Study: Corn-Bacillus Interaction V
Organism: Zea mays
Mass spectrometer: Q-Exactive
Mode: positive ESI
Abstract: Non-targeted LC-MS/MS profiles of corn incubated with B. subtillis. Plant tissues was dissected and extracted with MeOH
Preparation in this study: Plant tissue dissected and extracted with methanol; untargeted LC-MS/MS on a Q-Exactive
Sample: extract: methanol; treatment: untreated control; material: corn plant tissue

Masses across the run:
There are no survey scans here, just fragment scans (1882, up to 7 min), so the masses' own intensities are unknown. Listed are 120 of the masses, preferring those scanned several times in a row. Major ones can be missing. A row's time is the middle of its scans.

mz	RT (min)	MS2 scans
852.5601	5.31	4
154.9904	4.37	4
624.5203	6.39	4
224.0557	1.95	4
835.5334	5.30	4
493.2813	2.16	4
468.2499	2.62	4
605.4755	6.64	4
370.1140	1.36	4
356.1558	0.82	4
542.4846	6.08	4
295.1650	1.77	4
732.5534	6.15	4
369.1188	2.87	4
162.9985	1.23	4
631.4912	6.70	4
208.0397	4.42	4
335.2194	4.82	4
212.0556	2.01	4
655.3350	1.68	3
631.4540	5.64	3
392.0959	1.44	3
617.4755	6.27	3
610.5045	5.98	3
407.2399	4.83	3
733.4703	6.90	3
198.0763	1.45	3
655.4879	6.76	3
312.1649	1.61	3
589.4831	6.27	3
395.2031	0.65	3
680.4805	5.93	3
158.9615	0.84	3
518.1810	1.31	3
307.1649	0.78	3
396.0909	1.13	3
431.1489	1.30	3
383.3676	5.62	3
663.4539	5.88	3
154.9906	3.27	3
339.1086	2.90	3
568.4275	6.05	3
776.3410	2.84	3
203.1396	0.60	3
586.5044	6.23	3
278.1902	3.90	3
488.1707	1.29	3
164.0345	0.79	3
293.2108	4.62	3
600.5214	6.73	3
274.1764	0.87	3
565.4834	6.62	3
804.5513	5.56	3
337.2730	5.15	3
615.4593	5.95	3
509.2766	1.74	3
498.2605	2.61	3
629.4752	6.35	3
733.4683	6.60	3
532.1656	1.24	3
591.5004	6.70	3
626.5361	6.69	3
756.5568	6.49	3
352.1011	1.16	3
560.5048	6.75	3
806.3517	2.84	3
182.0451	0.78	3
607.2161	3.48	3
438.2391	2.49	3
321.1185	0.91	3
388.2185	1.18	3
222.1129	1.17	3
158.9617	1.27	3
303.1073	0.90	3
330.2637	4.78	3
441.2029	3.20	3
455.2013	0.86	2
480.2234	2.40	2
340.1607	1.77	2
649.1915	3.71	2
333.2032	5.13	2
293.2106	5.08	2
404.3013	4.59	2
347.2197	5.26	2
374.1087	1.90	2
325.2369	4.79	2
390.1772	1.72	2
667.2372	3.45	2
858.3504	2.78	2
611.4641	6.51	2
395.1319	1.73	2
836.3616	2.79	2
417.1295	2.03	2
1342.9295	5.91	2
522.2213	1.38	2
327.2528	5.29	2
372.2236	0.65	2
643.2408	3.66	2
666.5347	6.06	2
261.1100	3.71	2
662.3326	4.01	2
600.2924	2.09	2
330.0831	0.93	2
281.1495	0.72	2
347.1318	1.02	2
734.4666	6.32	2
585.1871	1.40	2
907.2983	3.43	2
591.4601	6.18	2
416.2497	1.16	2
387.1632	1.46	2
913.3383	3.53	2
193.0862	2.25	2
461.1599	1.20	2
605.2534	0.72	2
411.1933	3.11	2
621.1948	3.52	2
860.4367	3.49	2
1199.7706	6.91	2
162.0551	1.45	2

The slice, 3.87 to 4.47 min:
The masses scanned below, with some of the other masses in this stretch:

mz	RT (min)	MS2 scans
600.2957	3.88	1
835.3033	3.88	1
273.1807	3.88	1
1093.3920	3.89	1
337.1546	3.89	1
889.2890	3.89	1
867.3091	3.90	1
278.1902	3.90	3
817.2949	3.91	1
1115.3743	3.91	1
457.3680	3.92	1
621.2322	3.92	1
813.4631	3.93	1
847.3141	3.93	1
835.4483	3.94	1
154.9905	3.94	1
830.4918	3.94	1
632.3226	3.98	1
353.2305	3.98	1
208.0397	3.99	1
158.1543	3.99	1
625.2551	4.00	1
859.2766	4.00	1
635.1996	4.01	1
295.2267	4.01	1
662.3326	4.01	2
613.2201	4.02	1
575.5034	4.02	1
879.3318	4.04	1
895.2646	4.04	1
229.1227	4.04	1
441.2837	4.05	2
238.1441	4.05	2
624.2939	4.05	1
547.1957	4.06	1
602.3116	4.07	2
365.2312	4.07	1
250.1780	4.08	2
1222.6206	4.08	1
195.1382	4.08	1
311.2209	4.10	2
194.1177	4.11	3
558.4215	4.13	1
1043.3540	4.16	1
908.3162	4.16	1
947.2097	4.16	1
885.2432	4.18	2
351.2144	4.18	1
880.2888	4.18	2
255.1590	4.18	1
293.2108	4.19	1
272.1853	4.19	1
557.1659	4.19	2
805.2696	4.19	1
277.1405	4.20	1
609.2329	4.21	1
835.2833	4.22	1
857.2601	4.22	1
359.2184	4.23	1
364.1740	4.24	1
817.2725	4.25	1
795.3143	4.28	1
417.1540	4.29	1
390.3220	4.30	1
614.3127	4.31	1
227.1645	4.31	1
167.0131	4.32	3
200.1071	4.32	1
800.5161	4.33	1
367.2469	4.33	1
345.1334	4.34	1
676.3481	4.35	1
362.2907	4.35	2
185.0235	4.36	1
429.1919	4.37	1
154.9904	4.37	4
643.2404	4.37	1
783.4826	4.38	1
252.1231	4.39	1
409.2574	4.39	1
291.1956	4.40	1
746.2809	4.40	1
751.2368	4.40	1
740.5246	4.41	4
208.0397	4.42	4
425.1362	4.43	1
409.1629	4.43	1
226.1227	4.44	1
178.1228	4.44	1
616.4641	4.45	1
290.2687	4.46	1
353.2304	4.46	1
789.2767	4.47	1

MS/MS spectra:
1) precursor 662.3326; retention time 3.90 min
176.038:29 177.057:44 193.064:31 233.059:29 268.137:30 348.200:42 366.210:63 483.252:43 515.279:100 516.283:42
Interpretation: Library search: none. No confident formula.

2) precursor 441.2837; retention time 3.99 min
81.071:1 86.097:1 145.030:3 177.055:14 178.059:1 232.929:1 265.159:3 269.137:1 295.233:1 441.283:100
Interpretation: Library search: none. No confident formula. By mass alone: 86.097 C5H12N+, 81.071 C6H9+.

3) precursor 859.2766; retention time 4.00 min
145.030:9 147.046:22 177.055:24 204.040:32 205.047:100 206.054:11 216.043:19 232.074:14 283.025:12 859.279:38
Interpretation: Tentative composition C43H48NaO17+. Estimated probability 0.63.
Assigned peaks: 177.055 = C10H9O3+; 204.040 = C9H9NaO4+•; 205.047 = C9H10NaO4+; 206.054 = C9H11NaO4+•; 216.043 = C12H8O4+•; 232.074 = C13H12O4+•; 859.279 = C43H48NaO17+ precursor

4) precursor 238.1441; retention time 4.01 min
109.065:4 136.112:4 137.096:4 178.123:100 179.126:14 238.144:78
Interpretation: Ion C13H20NO3+, likely [M+H]+ of C13H19NO3; structure open. Estimated probability 0.77.
Assigned peaks: 136.112 = C9H14N+; 178.123 = C11H16NO+ (loss of C2H4O2); 238.144 = C13H20NO3+ precursor

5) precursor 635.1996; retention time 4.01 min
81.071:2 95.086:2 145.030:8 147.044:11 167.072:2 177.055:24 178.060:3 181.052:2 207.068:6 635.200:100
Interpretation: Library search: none. No confident formula. By mass alone: 95.086 C7H11+, 81.071 C6H9+.

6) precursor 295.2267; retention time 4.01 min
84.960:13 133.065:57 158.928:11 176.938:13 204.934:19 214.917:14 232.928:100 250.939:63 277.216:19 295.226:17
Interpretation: Tentative composition C18H31O3+. Some main peaks are unassigned, so the spectrum may be mixed.

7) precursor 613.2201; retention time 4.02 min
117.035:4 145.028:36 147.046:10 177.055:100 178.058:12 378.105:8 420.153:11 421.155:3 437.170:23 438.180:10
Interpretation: Tentative composition C34H33N2O9+. Estimated probability 0.63.
Assigned peaks: 145.028 = C9H5O2+; 177.055 = C10H9O3+; 437.170 = C24H25N2O6+

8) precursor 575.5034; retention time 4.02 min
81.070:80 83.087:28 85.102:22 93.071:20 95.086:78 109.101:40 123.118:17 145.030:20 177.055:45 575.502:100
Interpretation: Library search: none. No confident formula. By mass alone: 123.118 C9H15+, 109.101 C8H13+, 95.086 C7H11+, 93.071 C7H9+, 85.102 C6H13+, 83.087 C6H11+, 81.070 C6H9+.

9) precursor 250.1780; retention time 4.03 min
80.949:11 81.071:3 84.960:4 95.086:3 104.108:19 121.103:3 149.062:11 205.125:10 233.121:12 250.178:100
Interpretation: Composition C13H25NNaO2+; not identified further. Another ion of the same compound would help confirm this.

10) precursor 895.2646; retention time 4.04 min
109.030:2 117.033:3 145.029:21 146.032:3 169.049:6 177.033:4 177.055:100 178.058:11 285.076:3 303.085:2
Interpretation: Tentative composition C44H47O20+. Estimated probability 0.53.
Assigned peaks: 145.029 = C9H5O2+; 169.049 = C8H9O4+; 177.055 = C10H9O3+

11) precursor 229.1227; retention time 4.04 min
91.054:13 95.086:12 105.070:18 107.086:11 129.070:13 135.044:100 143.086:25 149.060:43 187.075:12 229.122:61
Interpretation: Composition C15H17O2+; not identified further. Estimated probability 0.99.
Assigned peaks: 91.054 = C7H7+; 95.086 = C7H11+; 105.070 = C8H9+; 107.086 = C8H11+; 129.070 = C10H9+; 135.044 = C8H7O2+ (loss of C7H10); 143.086 = C11H11+ (loss of C4H6O2); 149.060 = C9H9O2+ (loss of C6H8); 187.075 = C12H11O2+ (loss of C3H6); 229.122 = C15H17O2+ precursor

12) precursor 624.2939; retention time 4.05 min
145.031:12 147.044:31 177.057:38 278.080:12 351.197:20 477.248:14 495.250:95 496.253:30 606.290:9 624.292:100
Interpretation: Tentative composition C28H47N3NaO9S+. A better scan would help confirm this. Estimated probability 0.80.
Assigned peaks: 147.044 = C9H7O2+; 495.250 = C23H40N2NaO6S+; 624.292 = C28H47N3NaO9S+ precursor

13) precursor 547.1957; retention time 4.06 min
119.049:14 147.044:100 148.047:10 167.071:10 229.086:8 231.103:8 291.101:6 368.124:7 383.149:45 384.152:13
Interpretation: Ion C31H31O9+, likely [M+H]+ of C31H30O9; structure open. Estimated probability 0.74.
Assigned peaks: 119.049 = C8H7O+; 147.044 = C9H7O2+; 167.071 = C9H11O3+; 229.086 = C14H13O3+; 231.103 = C14H15O3+; 291.101 = C19H15O3+; 383.149 = C22H23O6+

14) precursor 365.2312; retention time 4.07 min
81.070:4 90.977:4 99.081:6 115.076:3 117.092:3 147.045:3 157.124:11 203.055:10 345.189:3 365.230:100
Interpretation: Composition C21H33O5+; not identified further. A better scan would help confirm this.

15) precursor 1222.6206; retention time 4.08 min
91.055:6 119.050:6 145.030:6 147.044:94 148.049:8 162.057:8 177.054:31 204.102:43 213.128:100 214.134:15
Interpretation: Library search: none. No confident formula. By mass alone: 91.055 C7H7+.

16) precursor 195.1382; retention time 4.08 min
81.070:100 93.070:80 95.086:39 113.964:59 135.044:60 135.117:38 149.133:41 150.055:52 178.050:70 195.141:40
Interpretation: Composition C12H19O2+; not identified further. Estimated probability 1.00.
Assigned peaks: 81.070 = C6H9+; 93.070 = C7H9+; 95.086 = C7H11+; 135.117 = C10H15+ (loss of C2H4O2); 149.133 = C11H17+ (loss of CH2O2)

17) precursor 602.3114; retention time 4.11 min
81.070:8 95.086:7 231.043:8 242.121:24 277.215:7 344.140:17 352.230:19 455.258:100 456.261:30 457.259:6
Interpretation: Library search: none. No confident formula. By mass alone: 95.086 C7H11+, 81.070 C6H9+.

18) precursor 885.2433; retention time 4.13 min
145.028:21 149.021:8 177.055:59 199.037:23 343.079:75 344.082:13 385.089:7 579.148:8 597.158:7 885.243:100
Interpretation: [M+Na]+ of C40H46O21; a weak lead is COc1cc(C=CC(=O)OCC2OC(COC(C)=O)(OC3OC(COC(C)=O)C(O)C(OC(C)=O)C3OC(C)=O)C(OC(=O)C=Cc3ccc(O)c(OC)c3)C2O)ccc1O or something close to it. Estimated probability 0.53. Likely class: Carboxylic acids and derivatives.
Assigned peaks: 145.028 = C9H5O2+; 149.021 = C6H6NaO3+; 177.055 = C10H9O3+; 199.037 = C10H8NaO3+; 385.089 = C18H18NaO8+; 885.243 = C40H46NaO21+ precursor

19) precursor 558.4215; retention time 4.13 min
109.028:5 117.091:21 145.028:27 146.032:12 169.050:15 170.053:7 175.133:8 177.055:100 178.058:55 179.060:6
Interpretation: [M+NH4]+ of C27H56O10; best candidate, uncertain: PPG (9), CC(O)COC(C)COC(C)COC(C)COC(C)COC(C)COC(C)COC(C)COC(C)CO. Estimated probability 0.53.
Structure candidates for C27H56O10 [M+NH4]+, most likely first: PPG (9), CC(O)COC(C)COC(C)COC(C)COC(C)COC(C)COC(C)COC(C)COC(C)CO 53%; other 47%
Assigned peaks: 109.028 = C6H5O2+; 117.091 = C6H13O2+; 145.028 = C9H5O2+; 169.050 = C8H9O4+; 175.133 = C9H19O3+; 177.055 = C10H9O3+

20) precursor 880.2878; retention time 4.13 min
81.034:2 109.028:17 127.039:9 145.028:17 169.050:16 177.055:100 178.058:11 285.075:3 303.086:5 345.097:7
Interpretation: Elutes with scan 18, and together they fit one molecule, C40H46O21, as [M+Na]+ there and [M+NH4]+ here. [M+NH4]+ of C40H46O21; a weak lead is COc1cc(C=CC(=O)OCC2OC(COC(C)=O)(OC3OC(COC(C)=O)C(O)C(OC(C)=O)C3OC(C)=O)C(OC(=O)C=Cc3ccc(O)c(OC)c3)C2O)ccc1O or something close to it. Estimated probability 0.53.
Assigned peaks: 109.028 = C6H5O2+; 127.039 = C6H7O3+; 145.028 = C9H5O2+; 169.050 = C8H9O4+; 177.055 = C10H9O3+; 303.086 = C16H15O6+; 345.097 = C18H17O7+

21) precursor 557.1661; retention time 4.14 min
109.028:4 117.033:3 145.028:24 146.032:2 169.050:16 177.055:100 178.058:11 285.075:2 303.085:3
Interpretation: Composition C28H29O12+; not identified further. Estimated probability 0.91. Likely class: Cinnamic acids and derivatives.
Assigned peaks: 145.028 = C9H5O2+; 169.050 = C8H9O4+; 177.055 = C10H9O3+

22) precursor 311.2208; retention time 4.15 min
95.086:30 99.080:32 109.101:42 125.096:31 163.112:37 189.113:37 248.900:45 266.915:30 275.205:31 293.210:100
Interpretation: Composition C18H31O4+; not identified further. Estimated probability 0.99.
Assigned peaks: 95.086 = C7H11+; 99.080 = C6H11O+; 109.101 = C8H13+; 125.096 = C8H13O+; 163.112 = C11H15O+; 189.113 = C9H17O4+; 293.210 = C18H29O3+ (loss of H2O)

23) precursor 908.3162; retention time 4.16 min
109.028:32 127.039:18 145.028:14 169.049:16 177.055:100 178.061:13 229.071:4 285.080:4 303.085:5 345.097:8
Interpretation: Ion C42H54NO21+, likely [M+NH4]+ of C42H50O21; structure open. Estimated probability 0.91.
Assigned peaks: 109.028 = C6H5O2+; 127.039 = C6H7O3+; 145.028 = C9H5O2+; 169.049 = C8H9O4+; 177.055 = C10H9O3+; 229.071 = C10H13O6+; 303.085 = C16H15O6+; 345.097 = C18H17O7+

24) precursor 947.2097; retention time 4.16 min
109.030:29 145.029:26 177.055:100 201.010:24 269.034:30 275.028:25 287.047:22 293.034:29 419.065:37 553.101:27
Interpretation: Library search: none. No confident formula. By mass alone: 109.030 C6H5O2+.

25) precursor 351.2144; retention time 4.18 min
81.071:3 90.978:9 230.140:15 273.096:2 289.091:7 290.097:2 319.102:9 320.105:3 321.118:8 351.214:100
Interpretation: Composition C20H31O5+; not identified further. A better scan would help confirm this.

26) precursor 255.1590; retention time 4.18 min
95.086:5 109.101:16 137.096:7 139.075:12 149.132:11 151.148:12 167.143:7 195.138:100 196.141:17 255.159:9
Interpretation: Ion C14H23O4+, likely [M+H]+ of C14H22O4; structure open. Estimated probability 0.90.
Assigned peaks: 95.086 = C7H11+; 109.101 = C8H13+; 137.096 = C9H13O+; 139.075 = C8H11O2+; 149.132 = C11H17+; 151.148 = C11H19+; 167.143 = C11H19O+ (loss of C3H4O3); 195.138 = C12H19O2+ (loss of C2H4O2); 255.159 = C14H23O4+ precursor

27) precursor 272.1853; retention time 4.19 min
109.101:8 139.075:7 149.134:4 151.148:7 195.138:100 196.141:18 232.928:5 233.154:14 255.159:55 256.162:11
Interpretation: Elutes with scan 26, and the two masses fit one molecule, C14H22O4, as [M+H]+ there and [M+NH4]+ here. That would make the ion C14H26NO4+.
Assigned peaks: 109.101 = C8H13+; 139.075 = C8H11O2+; 151.148 = C11H19+; 195.138 = C12H19O2+ (loss of C2H7NO2); 255.159 = C14H23O4+ (loss of NH3)

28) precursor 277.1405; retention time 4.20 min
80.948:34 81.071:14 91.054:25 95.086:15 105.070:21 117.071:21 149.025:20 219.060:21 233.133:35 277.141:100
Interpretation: Elutes with scan 26, and the two masses fit one molecule, C14H22O4, as [M+H]+ there and [M+Na]+ here. So this ion is probably C14H22NaO4+.

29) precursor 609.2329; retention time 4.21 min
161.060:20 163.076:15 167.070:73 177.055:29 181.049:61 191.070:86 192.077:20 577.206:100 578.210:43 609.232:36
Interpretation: Tentative composition C33H37O11+. Estimated probability 0.51.
Assigned peaks: 161.060 = C10H9O2+; 163.076 = C10H11O2+; 167.070 = C9H11O3+; 177.055 = C10H9O3+; 181.049 = C9H9O4+; 191.070 = C11H11O3+; 577.206 = C32H33O10+ (loss of CH4O); 609.232 = C33H37O11+ precursor

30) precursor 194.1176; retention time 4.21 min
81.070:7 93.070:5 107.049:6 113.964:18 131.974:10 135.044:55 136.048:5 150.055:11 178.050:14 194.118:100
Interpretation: Ion C11H16NO2+, likely [M+H]+ of C11H15NO2; structure open. Estimated probability 0.71.
Assigned peaks: 81.070 = C6H9+; 93.070 = C7H9+; 107.049 = C7H7O+ (loss of C4H9NO); 135.044 = C8H7O2+ (loss of C3H9N); 150.055 = C8H8NO2+ (loss of C3H8); 194.118 = C11H16NO2+ precursor

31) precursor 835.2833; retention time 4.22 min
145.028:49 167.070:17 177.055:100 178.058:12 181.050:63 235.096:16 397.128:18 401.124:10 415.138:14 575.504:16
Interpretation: Ion C43H47O17+, likely [M+H]+ of C43H46O17; structure open. Estimated probability 0.81.
Assigned peaks: 145.028 = C9H5O2+; 167.070 = C9H11O3+; 177.055 = C10H9O3+; 181.050 = C9H9O4+; 235.096 = C13H15O4+; 397.128 = C22H21O7+; 401.124 = C21H21O8+; 415.138 = C22H23O8+

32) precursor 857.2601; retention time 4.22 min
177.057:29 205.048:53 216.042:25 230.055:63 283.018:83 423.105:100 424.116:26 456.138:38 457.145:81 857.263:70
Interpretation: Appears at about the same time as scan 31, and the two masses fit one molecule, C43H46O17, as [M+H]+ there and [M+Na]+ here. That would make the ion C43H46NaO17+.
Assigned peaks: 205.048 = C9H10NaO4+; 216.042 = C12H8O4+•; 230.055 = C11H11NaO4+•; 857.263 = C43H46NaO17+ precursor

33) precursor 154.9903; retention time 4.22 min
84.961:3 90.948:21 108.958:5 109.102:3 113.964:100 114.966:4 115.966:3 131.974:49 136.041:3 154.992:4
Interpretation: Likely inorganic or metal-containing ion. Estimated probability 0.80.

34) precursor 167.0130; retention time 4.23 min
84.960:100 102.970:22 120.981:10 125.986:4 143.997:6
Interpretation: Likely inorganic or metal-containing ion. Estimated probability 0.80.

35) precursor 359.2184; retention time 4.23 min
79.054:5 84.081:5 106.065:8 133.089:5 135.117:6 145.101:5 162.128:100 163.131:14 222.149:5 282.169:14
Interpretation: Tentative composition C20H32NaO4+. Another ion of the same compound would help confirm this. Some main peaks are unassigned, so the spectrum may be mixed.

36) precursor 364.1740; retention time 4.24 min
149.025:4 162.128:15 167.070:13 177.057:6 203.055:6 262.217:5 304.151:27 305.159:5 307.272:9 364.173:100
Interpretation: Tentative composition C17H27NNaO6+. A better scan would help confirm this. Estimated probability 0.69.
Assigned peaks: 162.128 = C11H16N+; 167.070 = C9H11O3+; 177.057 = C13H7N+•; 203.055 = C8H11O6+; 304.151 = C15H23NNaO4+ (loss of C2H4O2); 305.159 = C15H24NNaO4+•; 364.173 = C17H27NNaO6+ precursor

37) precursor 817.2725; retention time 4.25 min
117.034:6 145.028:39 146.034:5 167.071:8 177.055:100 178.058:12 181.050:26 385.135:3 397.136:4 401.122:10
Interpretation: Comes out with scan 31, and together they fit one molecule, C43H46O17, as [M+H]+ there and [M+H-H2O]+ here. That would make the ion C43H45O16+.
Assigned peaks: 117.034 = C8H5O+; 145.028 = C9H5O2+; 167.071 = C9H11O3+; 177.055 = C10H9O3+; 181.050 = C9H9O4+; 397.136 = C15H25O12+; 401.122 = C21H21O8+

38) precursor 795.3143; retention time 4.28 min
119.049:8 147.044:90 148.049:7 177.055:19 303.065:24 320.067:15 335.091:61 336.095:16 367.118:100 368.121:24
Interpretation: Tentative composition C44H47N2O12+. Estimated probability 0.61.
Assigned peaks: 119.049 = C8H7O+; 147.044 = C9H7O2+; 177.055 = C10H9O3+; 303.065 = C19H11O4+; 320.067 = C19H12O5+•; 335.091 = C20H15O5+; 367.118 = C21H19O6+

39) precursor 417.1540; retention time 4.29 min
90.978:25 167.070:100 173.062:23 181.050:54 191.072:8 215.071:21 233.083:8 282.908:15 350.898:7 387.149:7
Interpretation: Tentative composition C22H25O8+. This spectrum alone may not be enough to confirm it. Estimated probability 0.57.
Assigned peaks: 167.070 = C9H11O3+; 181.050 = C9H9O4+; 215.071 = C13H11O3+

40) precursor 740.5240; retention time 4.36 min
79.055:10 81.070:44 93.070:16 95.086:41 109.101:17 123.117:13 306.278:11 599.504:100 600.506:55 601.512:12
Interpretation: Fragments are those of a phosphatidylethanolamine. Mass fits PE 36:4, C41H74NO8P, as [M+H]+.
Assigned peaks: 79.055 = C6H7+; 81.070 = C6H9+; 93.070 = C7H9+; 95.086 = C7H11+; 109.101 = C8H13+; 123.117 = C9H15+; 306.278 = C20H36NO+; 599.504 = C39H67O4+

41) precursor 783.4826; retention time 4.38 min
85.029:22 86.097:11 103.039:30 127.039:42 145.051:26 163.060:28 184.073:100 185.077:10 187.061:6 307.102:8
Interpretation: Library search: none. No confident formula. By mass alone: 103.039 C4H7O3+, 86.097 C5H12N+, 85.029 C4H5O2+.

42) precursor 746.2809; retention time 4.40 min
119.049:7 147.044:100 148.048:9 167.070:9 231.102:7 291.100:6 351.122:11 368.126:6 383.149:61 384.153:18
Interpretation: Ion C40H44NO13+, likely [M+NH4]+ of C40H40O13; structure open. Estimated probability 0.99.
Assigned peaks: 119.049 = C8H7O+; 147.044 = C9H7O2+; 167.070 = C9H11O3+; 231.102 = C14H15O3+; 291.100 = C19H15O3+; 351.122 = C21H19O5+; 383.149 = C22H23O6+

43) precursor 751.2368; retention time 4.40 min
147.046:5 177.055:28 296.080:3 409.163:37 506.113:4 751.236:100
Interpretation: Appears at about the same time as scan 42, and together they fit one molecule, C40H40O13, as [M+NH4]+ there and [M+Na]+ here. So this ion is probably C40H40NaO13+.
Assigned peaks: 177.055 = C10H9O3+; 751.236 = C40H40NaO13+ precursor

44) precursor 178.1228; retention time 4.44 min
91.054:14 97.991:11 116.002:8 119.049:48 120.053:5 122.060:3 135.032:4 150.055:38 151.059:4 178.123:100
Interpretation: Composition C11H16NO+; not identified further. Estimated probability 0.96.
Assigned peaks: 91.054 = C7H7+ (loss of C4H9NO); 119.049 = C8H7O+ (loss of C3H9N); 122.060 = C7H8NO+ (loss of C4H8); 178.123 = C11H16NO+ precursor

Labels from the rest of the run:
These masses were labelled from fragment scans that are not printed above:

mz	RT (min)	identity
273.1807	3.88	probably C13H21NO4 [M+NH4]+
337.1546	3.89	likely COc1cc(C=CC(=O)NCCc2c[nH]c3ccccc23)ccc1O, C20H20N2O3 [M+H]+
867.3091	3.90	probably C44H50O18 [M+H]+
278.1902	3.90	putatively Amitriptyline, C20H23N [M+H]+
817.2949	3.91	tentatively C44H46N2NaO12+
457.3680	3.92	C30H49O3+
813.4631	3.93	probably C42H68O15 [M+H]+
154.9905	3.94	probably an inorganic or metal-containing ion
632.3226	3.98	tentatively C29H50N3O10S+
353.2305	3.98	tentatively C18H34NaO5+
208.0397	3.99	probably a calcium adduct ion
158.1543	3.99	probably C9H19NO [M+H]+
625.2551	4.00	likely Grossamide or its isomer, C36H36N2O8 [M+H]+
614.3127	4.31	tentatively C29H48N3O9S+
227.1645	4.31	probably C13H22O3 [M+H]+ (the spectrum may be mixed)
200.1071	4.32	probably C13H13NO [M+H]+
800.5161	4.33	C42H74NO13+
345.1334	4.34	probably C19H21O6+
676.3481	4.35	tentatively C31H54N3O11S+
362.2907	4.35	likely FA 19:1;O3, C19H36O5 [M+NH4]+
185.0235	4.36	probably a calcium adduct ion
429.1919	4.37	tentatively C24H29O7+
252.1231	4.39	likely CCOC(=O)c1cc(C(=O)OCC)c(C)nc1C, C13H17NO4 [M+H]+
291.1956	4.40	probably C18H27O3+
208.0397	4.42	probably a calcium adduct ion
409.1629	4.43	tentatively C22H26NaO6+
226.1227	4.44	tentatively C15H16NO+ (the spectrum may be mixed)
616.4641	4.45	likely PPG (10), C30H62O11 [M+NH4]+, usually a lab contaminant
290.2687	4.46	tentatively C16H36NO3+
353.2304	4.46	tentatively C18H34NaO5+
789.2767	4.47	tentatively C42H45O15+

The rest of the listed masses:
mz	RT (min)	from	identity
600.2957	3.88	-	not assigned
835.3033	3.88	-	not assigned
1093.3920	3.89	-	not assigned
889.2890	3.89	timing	probably [M+Na]+ of the molecule that gives 867.3091 (C44H50O18)
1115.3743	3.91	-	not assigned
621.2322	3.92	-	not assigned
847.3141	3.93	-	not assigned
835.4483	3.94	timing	probably [M+Na]+ of the molecule that gives 813.4631 (C42H68O15)
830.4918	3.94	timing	probably [M+NH4]+ of the molecule that gives 813.4631 (C42H68O15)
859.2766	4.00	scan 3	tentatively C43H48NaO17+
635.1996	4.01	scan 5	not assigned
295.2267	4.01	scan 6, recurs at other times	tentatively C18H31O3+ (the spectrum may be mixed) (perhaps background, or a peak's tail)
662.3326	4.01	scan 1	not assigned
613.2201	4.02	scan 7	tentatively C34H33N2O9+
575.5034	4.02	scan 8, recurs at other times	not assigned (perhaps background, or a peak's tail)
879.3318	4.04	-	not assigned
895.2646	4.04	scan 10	tentatively C44H47O20+
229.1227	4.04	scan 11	C15H17O2+
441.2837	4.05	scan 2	not assigned
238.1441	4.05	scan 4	probably C13H19NO3 [M+H]+
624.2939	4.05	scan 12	tentatively C28H47N3NaO9S+
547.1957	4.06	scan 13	probably C31H30O9 [M+H]+
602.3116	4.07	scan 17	not assigned
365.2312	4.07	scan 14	probably C21H33O5+
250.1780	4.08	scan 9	probably C13H25NNaO2+
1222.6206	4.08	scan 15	not assigned
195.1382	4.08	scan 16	C12H19O2+
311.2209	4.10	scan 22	C18H31O4+
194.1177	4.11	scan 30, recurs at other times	probably C11H15NO2 [M+H]+ (perhaps background, or a peak's tail)
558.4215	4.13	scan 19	tentatively PPG (9), C27H56O10 [M+NH4]+, usually a lab contaminant
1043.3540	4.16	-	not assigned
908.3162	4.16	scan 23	probably C42H50O21 [M+NH4]+
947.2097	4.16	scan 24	not assigned
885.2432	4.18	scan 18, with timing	probably [M+Na]+ of the molecule that gives 880.2888 (C40H46O21)
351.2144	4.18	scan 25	probably C20H31O5+
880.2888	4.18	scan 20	tentatively COc1cc(C=CC(=O)OCC2OC(COC(C)=O)(OC3OC(COC(C)=O)C(O)C(OC(C)=O)C3OC(C)=O)C(OC(=O)C=Cc3ccc(O)c(OC)c3)C2O)ccc1O or an isomer, C40H46O21 [M+NH4]+
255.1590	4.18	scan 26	probably C14H22O4 [M+H]+
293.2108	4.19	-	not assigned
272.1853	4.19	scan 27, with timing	probably [M+NH4]+ of the molecule that gives 255.1590 (C14H22O4)
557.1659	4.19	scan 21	C28H29O12+
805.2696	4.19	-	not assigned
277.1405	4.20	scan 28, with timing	probably [M+Na]+ of the molecule that gives 255.1590 (C14H22O4)
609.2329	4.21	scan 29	tentatively C33H37O11+
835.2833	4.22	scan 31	probably C43H46O17 [M+H]+
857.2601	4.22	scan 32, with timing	probably [M+Na]+ of the molecule that gives 835.2833 (C43H46O17)
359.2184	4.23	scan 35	tentatively C20H32NaO4+ (the spectrum may be mixed)
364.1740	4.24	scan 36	tentatively C17H27NNaO6+
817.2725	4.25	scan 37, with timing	probably [M+H-H2O]+ of the molecule that gives 835.2833 (C43H46O17)
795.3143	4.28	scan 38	tentatively C44H47N2O12+
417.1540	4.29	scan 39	tentatively C22H25O8+
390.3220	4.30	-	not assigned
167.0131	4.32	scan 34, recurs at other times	probably an inorganic or metal-containing ion (perhaps background, or a peak's tail)
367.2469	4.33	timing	probably [M+Na]+ of the molecule that gives 362.2907 (likely FA 19:1;O3)
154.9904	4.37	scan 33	probably an inorganic or metal-containing ion
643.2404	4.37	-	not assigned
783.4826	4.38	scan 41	not assigned
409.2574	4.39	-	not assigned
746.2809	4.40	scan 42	probably C40H40O13 [M+NH4]+
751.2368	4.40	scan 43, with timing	probably [M+Na]+ of the molecule that gives 746.2809 (C40H40O13)
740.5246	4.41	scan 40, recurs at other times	PE 36:4, C41H74NO8P [M+H]+ (perhaps background, or a peak's tail)
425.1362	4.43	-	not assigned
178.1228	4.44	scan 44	C11H16NO+

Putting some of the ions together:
- At 3.90 min, 2 masses probably come from one molecule, C44H50O18: 867.3091 [M+H]+ and 889.2890 [M+Na]+.
- At 3.93 min, 3 masses probably come from one molecule, C42H68O15: 813.4631 [M+H]+, 835.4483 [M+Na]+ and 830.4918 [M+NH4]+.
- At 4.18 min, 2 masses probably come from one molecule, tentatively COc1cc(C=CC(=O)OCC2OC(COC(C)=O)(OC3OC(COC(C)=O)C(O)C(OC(C)=O)C3OC(C)=O)C(OC(=O)C=Cc3ccc(O)c(OC)c3)C2O)ccc1O or an isomer (C40H46O21): 880.2888 [M+NH4]+ and 885.2432 [M+Na]+.
- At 4.18 min, 3 masses probably come from one molecule, C14H22O4: 255.1590 [M+H]+, 277.1405 [M+Na]+ and 272.1853 [M+NH4]+.
- At 4.22 min, 3 masses probably come from one molecule, C43H46O17: 835.2833 [M+H]+, 857.2601 [M+Na]+ and 817.2725 [M+H-H2O]+.
- At 4.35 min, 2 masses probably come from one molecule, likely FA 19:1;O3 (C19H36O5): 362.2907 [M+NH4]+ and 367.2469 [M+Na]+.
- At 4.40 min, 2 masses probably come from one molecule, C40H40O13: 746.2809 [M+NH4]+ and 751.2368 [M+Na]+.